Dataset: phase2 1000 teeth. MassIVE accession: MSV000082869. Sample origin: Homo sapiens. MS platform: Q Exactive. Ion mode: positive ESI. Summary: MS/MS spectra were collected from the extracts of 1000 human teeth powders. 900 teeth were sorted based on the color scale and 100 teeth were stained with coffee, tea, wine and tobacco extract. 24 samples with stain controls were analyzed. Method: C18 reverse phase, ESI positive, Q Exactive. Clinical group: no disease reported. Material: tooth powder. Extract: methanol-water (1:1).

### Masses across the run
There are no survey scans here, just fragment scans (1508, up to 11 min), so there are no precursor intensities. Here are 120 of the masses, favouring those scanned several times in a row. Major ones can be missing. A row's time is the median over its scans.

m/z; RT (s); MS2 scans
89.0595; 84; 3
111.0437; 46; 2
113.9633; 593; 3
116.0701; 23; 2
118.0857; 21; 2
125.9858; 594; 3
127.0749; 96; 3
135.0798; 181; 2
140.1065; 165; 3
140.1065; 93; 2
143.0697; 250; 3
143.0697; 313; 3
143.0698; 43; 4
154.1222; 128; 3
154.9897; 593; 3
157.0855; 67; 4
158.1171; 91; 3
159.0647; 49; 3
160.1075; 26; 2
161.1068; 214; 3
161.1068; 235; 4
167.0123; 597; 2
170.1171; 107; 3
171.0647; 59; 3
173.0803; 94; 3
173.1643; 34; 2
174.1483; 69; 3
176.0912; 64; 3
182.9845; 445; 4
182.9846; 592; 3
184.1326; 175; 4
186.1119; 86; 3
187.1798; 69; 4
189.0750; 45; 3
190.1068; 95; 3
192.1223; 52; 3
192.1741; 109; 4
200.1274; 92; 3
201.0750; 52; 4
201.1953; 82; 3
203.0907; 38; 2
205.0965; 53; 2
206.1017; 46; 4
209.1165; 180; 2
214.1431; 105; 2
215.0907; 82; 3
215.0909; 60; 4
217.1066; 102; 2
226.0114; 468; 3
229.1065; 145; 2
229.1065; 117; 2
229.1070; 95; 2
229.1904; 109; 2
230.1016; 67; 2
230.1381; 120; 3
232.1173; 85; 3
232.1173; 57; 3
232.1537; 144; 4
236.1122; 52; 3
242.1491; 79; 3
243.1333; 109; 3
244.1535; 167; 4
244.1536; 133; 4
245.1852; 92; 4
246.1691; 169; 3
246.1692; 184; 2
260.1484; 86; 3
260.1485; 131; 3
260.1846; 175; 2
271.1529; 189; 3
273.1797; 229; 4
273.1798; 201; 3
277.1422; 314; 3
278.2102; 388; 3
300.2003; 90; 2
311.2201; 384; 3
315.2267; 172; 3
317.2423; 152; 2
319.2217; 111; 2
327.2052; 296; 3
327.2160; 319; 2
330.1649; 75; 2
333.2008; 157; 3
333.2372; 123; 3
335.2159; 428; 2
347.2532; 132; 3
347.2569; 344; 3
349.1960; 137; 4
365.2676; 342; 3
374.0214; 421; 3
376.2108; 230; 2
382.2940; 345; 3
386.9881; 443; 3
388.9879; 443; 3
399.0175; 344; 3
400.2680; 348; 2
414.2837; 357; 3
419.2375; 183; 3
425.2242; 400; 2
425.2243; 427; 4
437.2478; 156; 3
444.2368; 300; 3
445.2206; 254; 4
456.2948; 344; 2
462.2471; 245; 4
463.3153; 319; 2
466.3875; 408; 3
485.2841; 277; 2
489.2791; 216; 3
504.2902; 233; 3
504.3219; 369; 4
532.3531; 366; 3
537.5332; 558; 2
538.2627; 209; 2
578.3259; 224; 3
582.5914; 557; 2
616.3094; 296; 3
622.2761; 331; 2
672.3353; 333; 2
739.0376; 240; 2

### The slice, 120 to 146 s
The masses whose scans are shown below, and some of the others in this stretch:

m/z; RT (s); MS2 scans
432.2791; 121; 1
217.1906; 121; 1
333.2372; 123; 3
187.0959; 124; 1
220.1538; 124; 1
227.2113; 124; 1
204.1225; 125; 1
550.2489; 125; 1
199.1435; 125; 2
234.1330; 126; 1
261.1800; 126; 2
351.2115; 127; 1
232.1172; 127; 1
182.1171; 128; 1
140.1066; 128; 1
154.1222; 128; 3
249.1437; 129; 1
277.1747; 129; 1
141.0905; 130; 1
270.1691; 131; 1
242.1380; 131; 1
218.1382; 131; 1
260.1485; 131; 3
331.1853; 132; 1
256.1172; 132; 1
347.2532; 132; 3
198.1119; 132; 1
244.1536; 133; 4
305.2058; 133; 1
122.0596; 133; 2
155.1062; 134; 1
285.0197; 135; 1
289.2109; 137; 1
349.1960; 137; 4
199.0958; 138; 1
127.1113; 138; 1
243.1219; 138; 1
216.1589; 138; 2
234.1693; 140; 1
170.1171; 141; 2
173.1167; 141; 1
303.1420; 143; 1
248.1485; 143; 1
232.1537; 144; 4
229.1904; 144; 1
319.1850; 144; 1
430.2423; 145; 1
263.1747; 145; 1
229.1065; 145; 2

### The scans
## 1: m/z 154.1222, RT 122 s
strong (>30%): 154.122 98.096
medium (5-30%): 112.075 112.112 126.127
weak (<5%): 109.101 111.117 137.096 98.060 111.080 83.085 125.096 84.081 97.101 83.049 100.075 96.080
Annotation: Ion formula C9H16NO+; adduct and structure open.
Assigned peaks: 154.122 = C9H16NO+ (precursor) | 137.096 = C9H13O+ | 126.127 = C8H16N+ | 125.096 = C8H13O+ | 112.112 = C7H14N+ | 112.075 = C6H10NO+ | 111.117 = C8H15+ | 111.080 = C7H11O+ | 109.101 = C8H13+ | 98.096 = C6H12N+ | 98.060 = C5H8NO+ | 97.101 = C7H13+ | 84.081 = C5H10N+ | 83.085 = C6H11+

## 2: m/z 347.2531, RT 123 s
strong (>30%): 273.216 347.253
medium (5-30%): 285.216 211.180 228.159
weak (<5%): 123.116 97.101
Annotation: Tentative composition C17H35N2O5+. A better scan would help confirm this.
Assigned peaks: 347.253 = C17H35N2O5+ (precursor) | 285.216 = C15H29N2O3+ | 273.216 = C14H29N2O3+ | 228.159 = C12H22NO3+ | 211.180 = C12H23N2O+

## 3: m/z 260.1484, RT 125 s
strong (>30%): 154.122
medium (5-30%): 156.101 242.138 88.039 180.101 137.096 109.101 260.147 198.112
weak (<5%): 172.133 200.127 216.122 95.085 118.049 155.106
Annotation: Ion formula C12H22NO5+; adduct and structure open.
Assigned peaks: 260.147 = C12H22NO5+ (precursor) | 242.138 = C12H20NO4+ | 200.127 = C10H18NO3+ | 198.112 = C10H16NO3+ | 180.101 = C10H14NO2+ | 172.133 = C9H18NO2+ | 156.101 = C8H14NO2+ | 154.122 = C9H16NO+ | 137.096 = C9H13O+ | 109.101 = C8H13+ | 88.039 = C3H6NO2+

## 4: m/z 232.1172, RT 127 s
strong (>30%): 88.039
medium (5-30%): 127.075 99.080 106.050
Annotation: Likely formula C10H17NO5 ([M+H]+, ion C10H18NO5+). Class: Carboxylic acids and derivatives.
Assigned peaks: 127.075 = C7H11O2+ | 106.050 = C3H8NO3+ | 99.080 = C6H11O+ | 88.039 = C3H6NO2+
Chance of each structure for C10H17NO5 [M+H]+: Asp-C6:0, CCCCCC(=O)NC(CC(=O)O)C(=O)O (0.10) | something else (0.90)

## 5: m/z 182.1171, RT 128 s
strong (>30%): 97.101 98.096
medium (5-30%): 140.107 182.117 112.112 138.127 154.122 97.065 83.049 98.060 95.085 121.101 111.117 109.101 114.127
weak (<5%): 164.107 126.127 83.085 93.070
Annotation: Ion formula C10H16NO2+; adduct and structure open.
Assigned peaks: 182.117 = C10H16NO2+ (precursor) | 154.122 = C9H16NO+ | 140.107 = C8H14NO+ | 138.127 = C9H16N+ | 121.101 = C9H13+ | 112.112 = C7H14N+ | 111.117 = C8H15+ | 109.101 = C8H13+ | 98.096 = C6H12N+ | 98.060 = C5H8NO+ | 97.101 = C7H13+ | 97.065 = C6H9O+ | 95.085 = C7H11+ | 83.049 = C5H7O+

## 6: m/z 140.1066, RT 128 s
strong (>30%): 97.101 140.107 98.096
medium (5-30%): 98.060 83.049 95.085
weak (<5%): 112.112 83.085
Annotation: Ion formula C8H14NO+; adduct and structure open.
Assigned peaks: 140.107 = C8H14NO+ (precursor) | 98.096 = C6H12N+ | 98.060 = C5H8NO+ | 97.101 = C7H13+ | 95.085 = C7H11+ | 83.049 = C5H7O+

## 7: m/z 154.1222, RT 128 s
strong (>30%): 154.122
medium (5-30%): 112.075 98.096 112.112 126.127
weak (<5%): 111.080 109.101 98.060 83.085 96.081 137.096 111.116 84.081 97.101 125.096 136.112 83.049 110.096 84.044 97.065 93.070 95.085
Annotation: Ion formula C9H16NO+; adduct and structure open.
Assigned peaks: 154.122 = C9H16NO+ (precursor) | 137.096 = C9H13O+ | 136.112 = C9H14N+ | 126.127 = C8H16N+ | 125.096 = C8H13O+ | 112.112 = C7H14N+ | 112.075 = C6H10NO+ | 111.116 = C8H15+ | 111.080 = C7H11O+ | 110.096 = C7H12N+ | 109.101 = C8H13+ | 98.096 = C6H12N+ | 98.060 = C5H8NO+ | 97.101 = C7H13+ | 97.065 = C6H9O+ | 96.081 = C6H10N+ | 93.070 = C7H9+ | 84.081 = C5H10N+ | 84.044 = C4H6NO+ | 83.085 = C6H11+ | 83.049 = C5H7O+

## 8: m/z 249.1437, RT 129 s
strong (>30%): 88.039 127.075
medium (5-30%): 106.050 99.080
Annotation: Comes out with scan 4, and together they fit one molecule, C10H17NO5, as [M+H]+ there and [M+NH4]+ here. That would make the ion C10H21N2O5+.
Assigned peaks: 127.075 = C7H11O2+ | 106.050 = C3H8NO3+ | 99.080 = C6H11O+ | 88.039 = C3H6NO2+

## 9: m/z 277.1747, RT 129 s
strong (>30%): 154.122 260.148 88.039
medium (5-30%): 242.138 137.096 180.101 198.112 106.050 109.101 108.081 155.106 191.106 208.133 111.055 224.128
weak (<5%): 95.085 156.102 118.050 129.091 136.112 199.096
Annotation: Likely formula C12H21NO5 ([M+NH4]+, ion C12H25N2O5+). Class: Carboxylic acids and derivatives.
Assigned peaks: 260.148 = C12H22NO5+ | 242.138 = C12H20NO4+ | 224.128 = C12H18NO3+ | 198.112 = C10H16NO3+ | 180.101 = C10H14NO2+ | 156.102 = C8H14NO2+ | 155.106 = C9H15O2+ | 154.122 = C9H16NO+ | 137.096 = C9H13O+ | 111.055 = C5H7N2O+ | 109.101 = C8H13+ | 108.081 = C7H10N+ | 106.050 = C3H8NO3+ | 95.085 = C7H11+ | 88.039 = C3H6NO2+

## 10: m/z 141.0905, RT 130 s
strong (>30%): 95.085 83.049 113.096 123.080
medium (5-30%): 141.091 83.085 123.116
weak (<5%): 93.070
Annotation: Ion formula C8H13O2+; adduct and structure open.
Assigned peaks: 141.091 = C8H13O2+ (precursor) | 123.080 = C8H11O+ | 113.096 = C7H13O+ | 95.085 = C7H11+ | 83.085 = C6H11+ | 83.049 = C5H7O+

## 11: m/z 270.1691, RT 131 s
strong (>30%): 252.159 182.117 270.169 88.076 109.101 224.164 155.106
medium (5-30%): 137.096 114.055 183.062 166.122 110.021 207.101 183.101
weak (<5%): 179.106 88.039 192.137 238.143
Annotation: Likely formula C14H23NO4 ([M+H]+, ion C14H24NO4+).
Assigned peaks: 270.169 = C14H24NO4+ (precursor) | 252.159 = C14H22NO3+ | 238.143 = C13H20NO3+ | 224.164 = C13H22NO2+ | 207.101 = C12H15O3+ | 192.137 = C12H18NO+ | 183.101 = C10H15O3+ | 182.117 = C10H16NO2+ | 179.106 = C11H15O2+ | 166.122 = C10H16NO+ | 155.106 = C9H15O2+ | 137.096 = C9H13O+ | 114.055 = C5H8NO2+ | 109.101 = C8H13+ | 88.076 = C4H10NO+ | 88.039 = C3H6NO2+
Chance of each structure for C14H23NO4 [M+H]+: CC1(C(=O)O)CCC(C(=O)N2CCOCC2)C1(C)C (0.42) | CC(=O)CCNC(=O)C1CCC(C)(C(=O)O)C1(C)C (in silico) (0.06) | something else (0.52)

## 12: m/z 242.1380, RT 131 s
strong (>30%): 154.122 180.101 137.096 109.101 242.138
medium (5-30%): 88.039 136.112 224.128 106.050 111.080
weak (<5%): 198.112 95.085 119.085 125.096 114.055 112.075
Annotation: Elutes with scan 9, and the two masses fit one molecule, C12H21NO5, as [M+NH4]+ there and [M+H-H2O]+ here. That would make the ion C12H20NO4+.
Assigned peaks: 242.138 = C12H20NO4+ (precursor) | 224.128 = C12H18NO3+ | 198.112 = C10H16NO3+ | 180.101 = C10H14NO2+ | 154.122 = C9H16NO+ | 137.096 = C9H13O+ | 136.112 = C9H14N+ | 119.085 = C9H11+ | 111.080 = C7H11O+ | 109.101 = C8H13+ | 106.050 = C3H8NO3+ | 95.085 = C7H11+ | 88.039 = C3H6NO2+

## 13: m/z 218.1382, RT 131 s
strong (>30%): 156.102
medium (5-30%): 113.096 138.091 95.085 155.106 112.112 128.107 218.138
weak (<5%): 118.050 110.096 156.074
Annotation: Ion formula C10H20NO4+; adduct and structure open.
Assigned peaks: 218.138 = C10H20NO4+ (precursor) | 156.102 = C8H14NO2+ | 155.106 = C9H15O2+ | 138.091 = C8H12NO+ | 128.107 = C7H14NO+ | 118.050 = C4H8NO3+ | 113.096 = C7H13O+ | 112.112 = C7H14N+ | 110.096 = C7H12N+ | 95.085 = C7H11+

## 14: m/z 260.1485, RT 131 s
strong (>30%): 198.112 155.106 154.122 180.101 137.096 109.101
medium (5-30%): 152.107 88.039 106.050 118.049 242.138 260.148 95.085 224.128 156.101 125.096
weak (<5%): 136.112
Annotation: Comes out with scan 9, and the two masses fit one molecule, C12H21NO5, as [M+NH4]+ there and [M+H]+ here. So this ion is probably C12H22NO5+.
Assigned peaks: 260.148 = C12H22NO5+ (precursor) | 242.138 = C12H20NO4+ | 224.128 = C12H18NO3+ | 198.112 = C10H16NO3+ | 180.101 = C10H14NO2+ | 156.101 = C8H14NO2+ | 155.106 = C9H15O2+ | 154.122 = C9H16NO+ | 152.107 = C9H14NO+ | 137.096 = C9H13O+ | 125.096 = C8H13O+ | 118.049 = C4H8NO3+ | 109.101 = C8H13+ | 106.050 = C3H8NO3+ | 95.085 = C7H11+ | 88.039 = C3H6NO2+

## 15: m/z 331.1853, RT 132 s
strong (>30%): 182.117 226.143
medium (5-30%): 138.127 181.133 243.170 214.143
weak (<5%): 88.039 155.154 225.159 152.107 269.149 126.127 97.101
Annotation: Tentative composition C15H27N2O6+.
Assigned peaks: 243.170 = C12H23N2O3+ | 226.143 = C12H20NO3+ | 225.159 = C12H21N2O2+ | 214.143 = C11H20NO3+ | 182.117 = C10H16NO2+ | 181.133 = C10H17N2O+ | 155.154 = C9H19N2+ | 138.127 = C9H16N+ | 88.039 = C3H6NO2+
Chance of each structure for C15H26N2O6 [M+H]+: CC12CN3CC(C)(CN(C1)C3C(O)C(O)C(O)C(O)CO)C2=O (0.14) | something else (0.86)

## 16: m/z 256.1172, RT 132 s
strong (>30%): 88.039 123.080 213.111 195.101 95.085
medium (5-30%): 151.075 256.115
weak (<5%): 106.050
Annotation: Tentative composition C12H18NO5+.
Assigned peaks: 256.115 = C12H18NO5+ (precursor) | 213.111 = C11H17O4+ | 195.101 = C11H15O3+ | 151.075 = C9H11O2+ | 123.080 = C8H11O+ | 95.085 = C7H11+ | 88.039 = C3H6NO2+

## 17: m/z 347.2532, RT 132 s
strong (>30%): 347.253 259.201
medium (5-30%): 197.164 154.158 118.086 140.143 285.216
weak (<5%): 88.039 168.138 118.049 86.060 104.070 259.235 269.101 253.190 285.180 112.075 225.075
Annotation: Likely formula C17H34N2O5 ([M+H]+, ion C17H35N2O5+). A better scan would help confirm this.
Assigned peaks: 347.253 = C17H35N2O5+ (precursor) | 285.216 = C15H29N2O3+ | 259.201 = C13H27N2O3+ | 197.164 = C11H21N2O+ | 168.138 = C10H18NO+ | 154.158 = C10H20N+ | 140.143 = C9H18N+ | 118.086 = C5H12NO2+ | 118.049 = C4H8NO3+ | 104.070 = C4H10NO2+ | 88.039 = C3H6NO2+ | 86.060 = C4H8NO+

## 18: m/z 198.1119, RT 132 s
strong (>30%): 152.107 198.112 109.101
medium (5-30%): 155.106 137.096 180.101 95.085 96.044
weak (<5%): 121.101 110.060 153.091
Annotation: Ion formula C10H16NO3+; adduct and structure open.
Assigned peaks: 198.112 = C10H16NO3+ (precursor) | 180.101 = C10H14NO2+ | 155.106 = C9H15O2+ | 152.107 = C9H14NO+ | 137.096 = C9H13O+ | 121.101 = C9H13+ | 110.060 = C6H8NO+ | 109.101 = C8H13+ | 96.044 = C5H6NO+ | 95.085 = C7H11+

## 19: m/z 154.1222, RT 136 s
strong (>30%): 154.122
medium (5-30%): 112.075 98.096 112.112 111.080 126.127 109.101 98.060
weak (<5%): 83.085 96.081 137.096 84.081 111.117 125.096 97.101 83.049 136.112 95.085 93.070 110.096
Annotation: Ion formula C9H16NO+; adduct and structure open.
Assigned peaks: 154.122 = C9H16NO+ (precursor) | 137.096 = C9H13O+ | 136.112 = C9H14N+ | 126.127 = C8H16N+ | 125.096 = C8H13O+ | 112.112 = C7H14N+ | 112.075 = C6H10NO+ | 111.117 = C8H15+ | 111.080 = C7H11O+ | 109.101 = C8H13+ | 98.096 = C6H12N+ | 98.060 = C5H8NO+ | 97.101 = C7H13+ | 96.081 = C6H10N+ | 84.081 = C5H10N+ | 83.085 = C6H11+ | 83.049 = C5H7O+

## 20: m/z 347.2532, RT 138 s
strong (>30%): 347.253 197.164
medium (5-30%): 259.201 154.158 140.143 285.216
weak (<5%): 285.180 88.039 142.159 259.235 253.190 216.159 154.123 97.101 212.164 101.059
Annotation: Likely formula C17H34N2O5 ([M+H]+, ion C17H35N2O5+). A better scan would help confirm this.
Assigned peaks: 347.253 = C17H35N2O5+ (precursor) | 285.216 = C15H29N2O3+ | 285.180 = C14H25N2O4+ | 259.201 = C13H27N2O3+ | 253.190 = C14H25N2O2+ | 216.159 = C11H22NO3+ | 197.164 = C11H21N2O+ | 154.158 = C10H20N+ | 154.123 = C9H16NO+ | 142.159 = C9H20N+ | 140.143 = C9H18N+ | 97.101 = C7H13+ | 88.039 = C3H6NO2+

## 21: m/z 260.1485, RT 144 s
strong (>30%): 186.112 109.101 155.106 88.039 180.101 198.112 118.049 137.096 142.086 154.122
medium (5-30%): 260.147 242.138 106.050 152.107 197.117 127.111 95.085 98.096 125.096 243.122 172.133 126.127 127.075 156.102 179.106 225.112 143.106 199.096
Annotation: This mass peaks at the same time as that of scan 9, and together they fit one molecule, C12H21NO5, as [M+NH4]+ there and [M+H]+ here. The ion is then C12H22NO5+.
Assigned peaks: 260.147 = C12H22NO5+ (precursor) | 243.122 = C12H19O5+ | 242.138 = C12H20NO4+ | 225.112 = C12H17O4+ | 199.096 = C10H15O4+ | 198.112 = C10H16NO3+ | 197.117 = C11H17O3+ | 186.112 = C9H16NO3+ | 180.101 = C10H14NO2+ | 179.106 = C11H15O2+ | 172.133 = C9H18NO2+ | 156.102 = C8H14NO2+ | 155.106 = C9H15O2+ | 154.122 = C9H16NO+ | 152.107 = C9H14NO+ | 143.106 = C8H15O2+ | 142.086 = C7H12NO2+ | 137.096 = C9H13O+ | 127.111 = C8H15O+ | 127.075 = C7H11O2+ | 126.127 = C8H16N+ | 125.096 = C8H13O+ | 118.049 = C4H8NO3+ | 109.101 = C8H13+ | 106.050 = C3H8NO3+ | 98.096 = C6H12N+ | 95.085 = C7H11+ | 88.039 = C3H6NO2+

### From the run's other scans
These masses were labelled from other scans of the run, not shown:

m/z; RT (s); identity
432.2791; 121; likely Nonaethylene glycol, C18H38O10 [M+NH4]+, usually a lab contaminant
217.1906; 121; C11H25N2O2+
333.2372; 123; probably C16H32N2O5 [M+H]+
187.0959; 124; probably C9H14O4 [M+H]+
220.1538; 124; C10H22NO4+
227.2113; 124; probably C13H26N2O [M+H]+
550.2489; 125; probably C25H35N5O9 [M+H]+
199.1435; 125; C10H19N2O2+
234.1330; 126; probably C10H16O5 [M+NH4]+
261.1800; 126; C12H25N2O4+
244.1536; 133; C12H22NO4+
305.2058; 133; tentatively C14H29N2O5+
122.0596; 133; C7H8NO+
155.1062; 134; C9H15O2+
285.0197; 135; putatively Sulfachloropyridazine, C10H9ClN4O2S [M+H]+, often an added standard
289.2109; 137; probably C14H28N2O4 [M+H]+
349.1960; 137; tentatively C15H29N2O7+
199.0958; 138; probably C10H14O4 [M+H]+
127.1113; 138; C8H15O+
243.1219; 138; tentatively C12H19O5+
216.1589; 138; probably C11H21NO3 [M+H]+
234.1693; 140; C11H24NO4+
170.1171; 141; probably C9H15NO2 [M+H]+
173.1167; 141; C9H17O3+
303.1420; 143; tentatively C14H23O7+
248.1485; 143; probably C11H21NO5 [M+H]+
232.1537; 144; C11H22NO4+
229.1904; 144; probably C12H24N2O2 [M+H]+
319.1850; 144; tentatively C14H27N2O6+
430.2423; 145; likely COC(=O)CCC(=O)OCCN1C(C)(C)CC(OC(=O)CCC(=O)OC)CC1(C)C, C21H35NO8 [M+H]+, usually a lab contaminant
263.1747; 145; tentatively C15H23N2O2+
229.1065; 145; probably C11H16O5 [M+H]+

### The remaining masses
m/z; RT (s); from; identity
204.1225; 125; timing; probably [M+NH4]+ of the molecule that gives 187.0959 (C9H14O4)
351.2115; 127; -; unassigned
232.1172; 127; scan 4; probably C10H17NO5 [M+H]+
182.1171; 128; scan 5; C10H16NO2+
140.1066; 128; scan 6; C8H14NO+
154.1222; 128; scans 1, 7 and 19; C9H16NO+
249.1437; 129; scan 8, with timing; probably [M+NH4]+ of the molecule that gives 232.1172 (C10H17NO5)
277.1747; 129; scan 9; probably C12H21NO5 [M+NH4]+
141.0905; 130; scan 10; C8H13O2+
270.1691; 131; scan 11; probably C14H23NO4 [M+H]+
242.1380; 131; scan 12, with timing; probably [M+H-H2O]+ of the molecule that gives 277.1747 (C12H21NO5)
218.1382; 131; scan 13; C10H20NO4+
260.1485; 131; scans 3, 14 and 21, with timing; probably [M+H]+ of the molecule that gives 277.1747 (C12H21NO5)
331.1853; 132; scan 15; tentatively C15H27N2O6+
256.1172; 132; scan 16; tentatively C12H18NO5+
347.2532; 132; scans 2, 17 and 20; probably C17H34N2O5 [M+H]+
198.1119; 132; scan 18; C10H16NO3+

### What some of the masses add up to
- At 124 s, 2 masses probably come from one molecule, C9H14O4: 187.0959 [M+H]+ and 204.1225 [M+NH4]+.
- At 127 s, 2 masses probably come from one molecule, C10H17NO5: 232.1172 [M+H]+ and 249.1437 [M+NH4]+.
- At 129 s, 3 masses probably come from one molecule, C12H21NO5: 277.1747 [M+NH4]+, 260.1485 [M+H]+ and 242.1380 [M+H-H2O]+.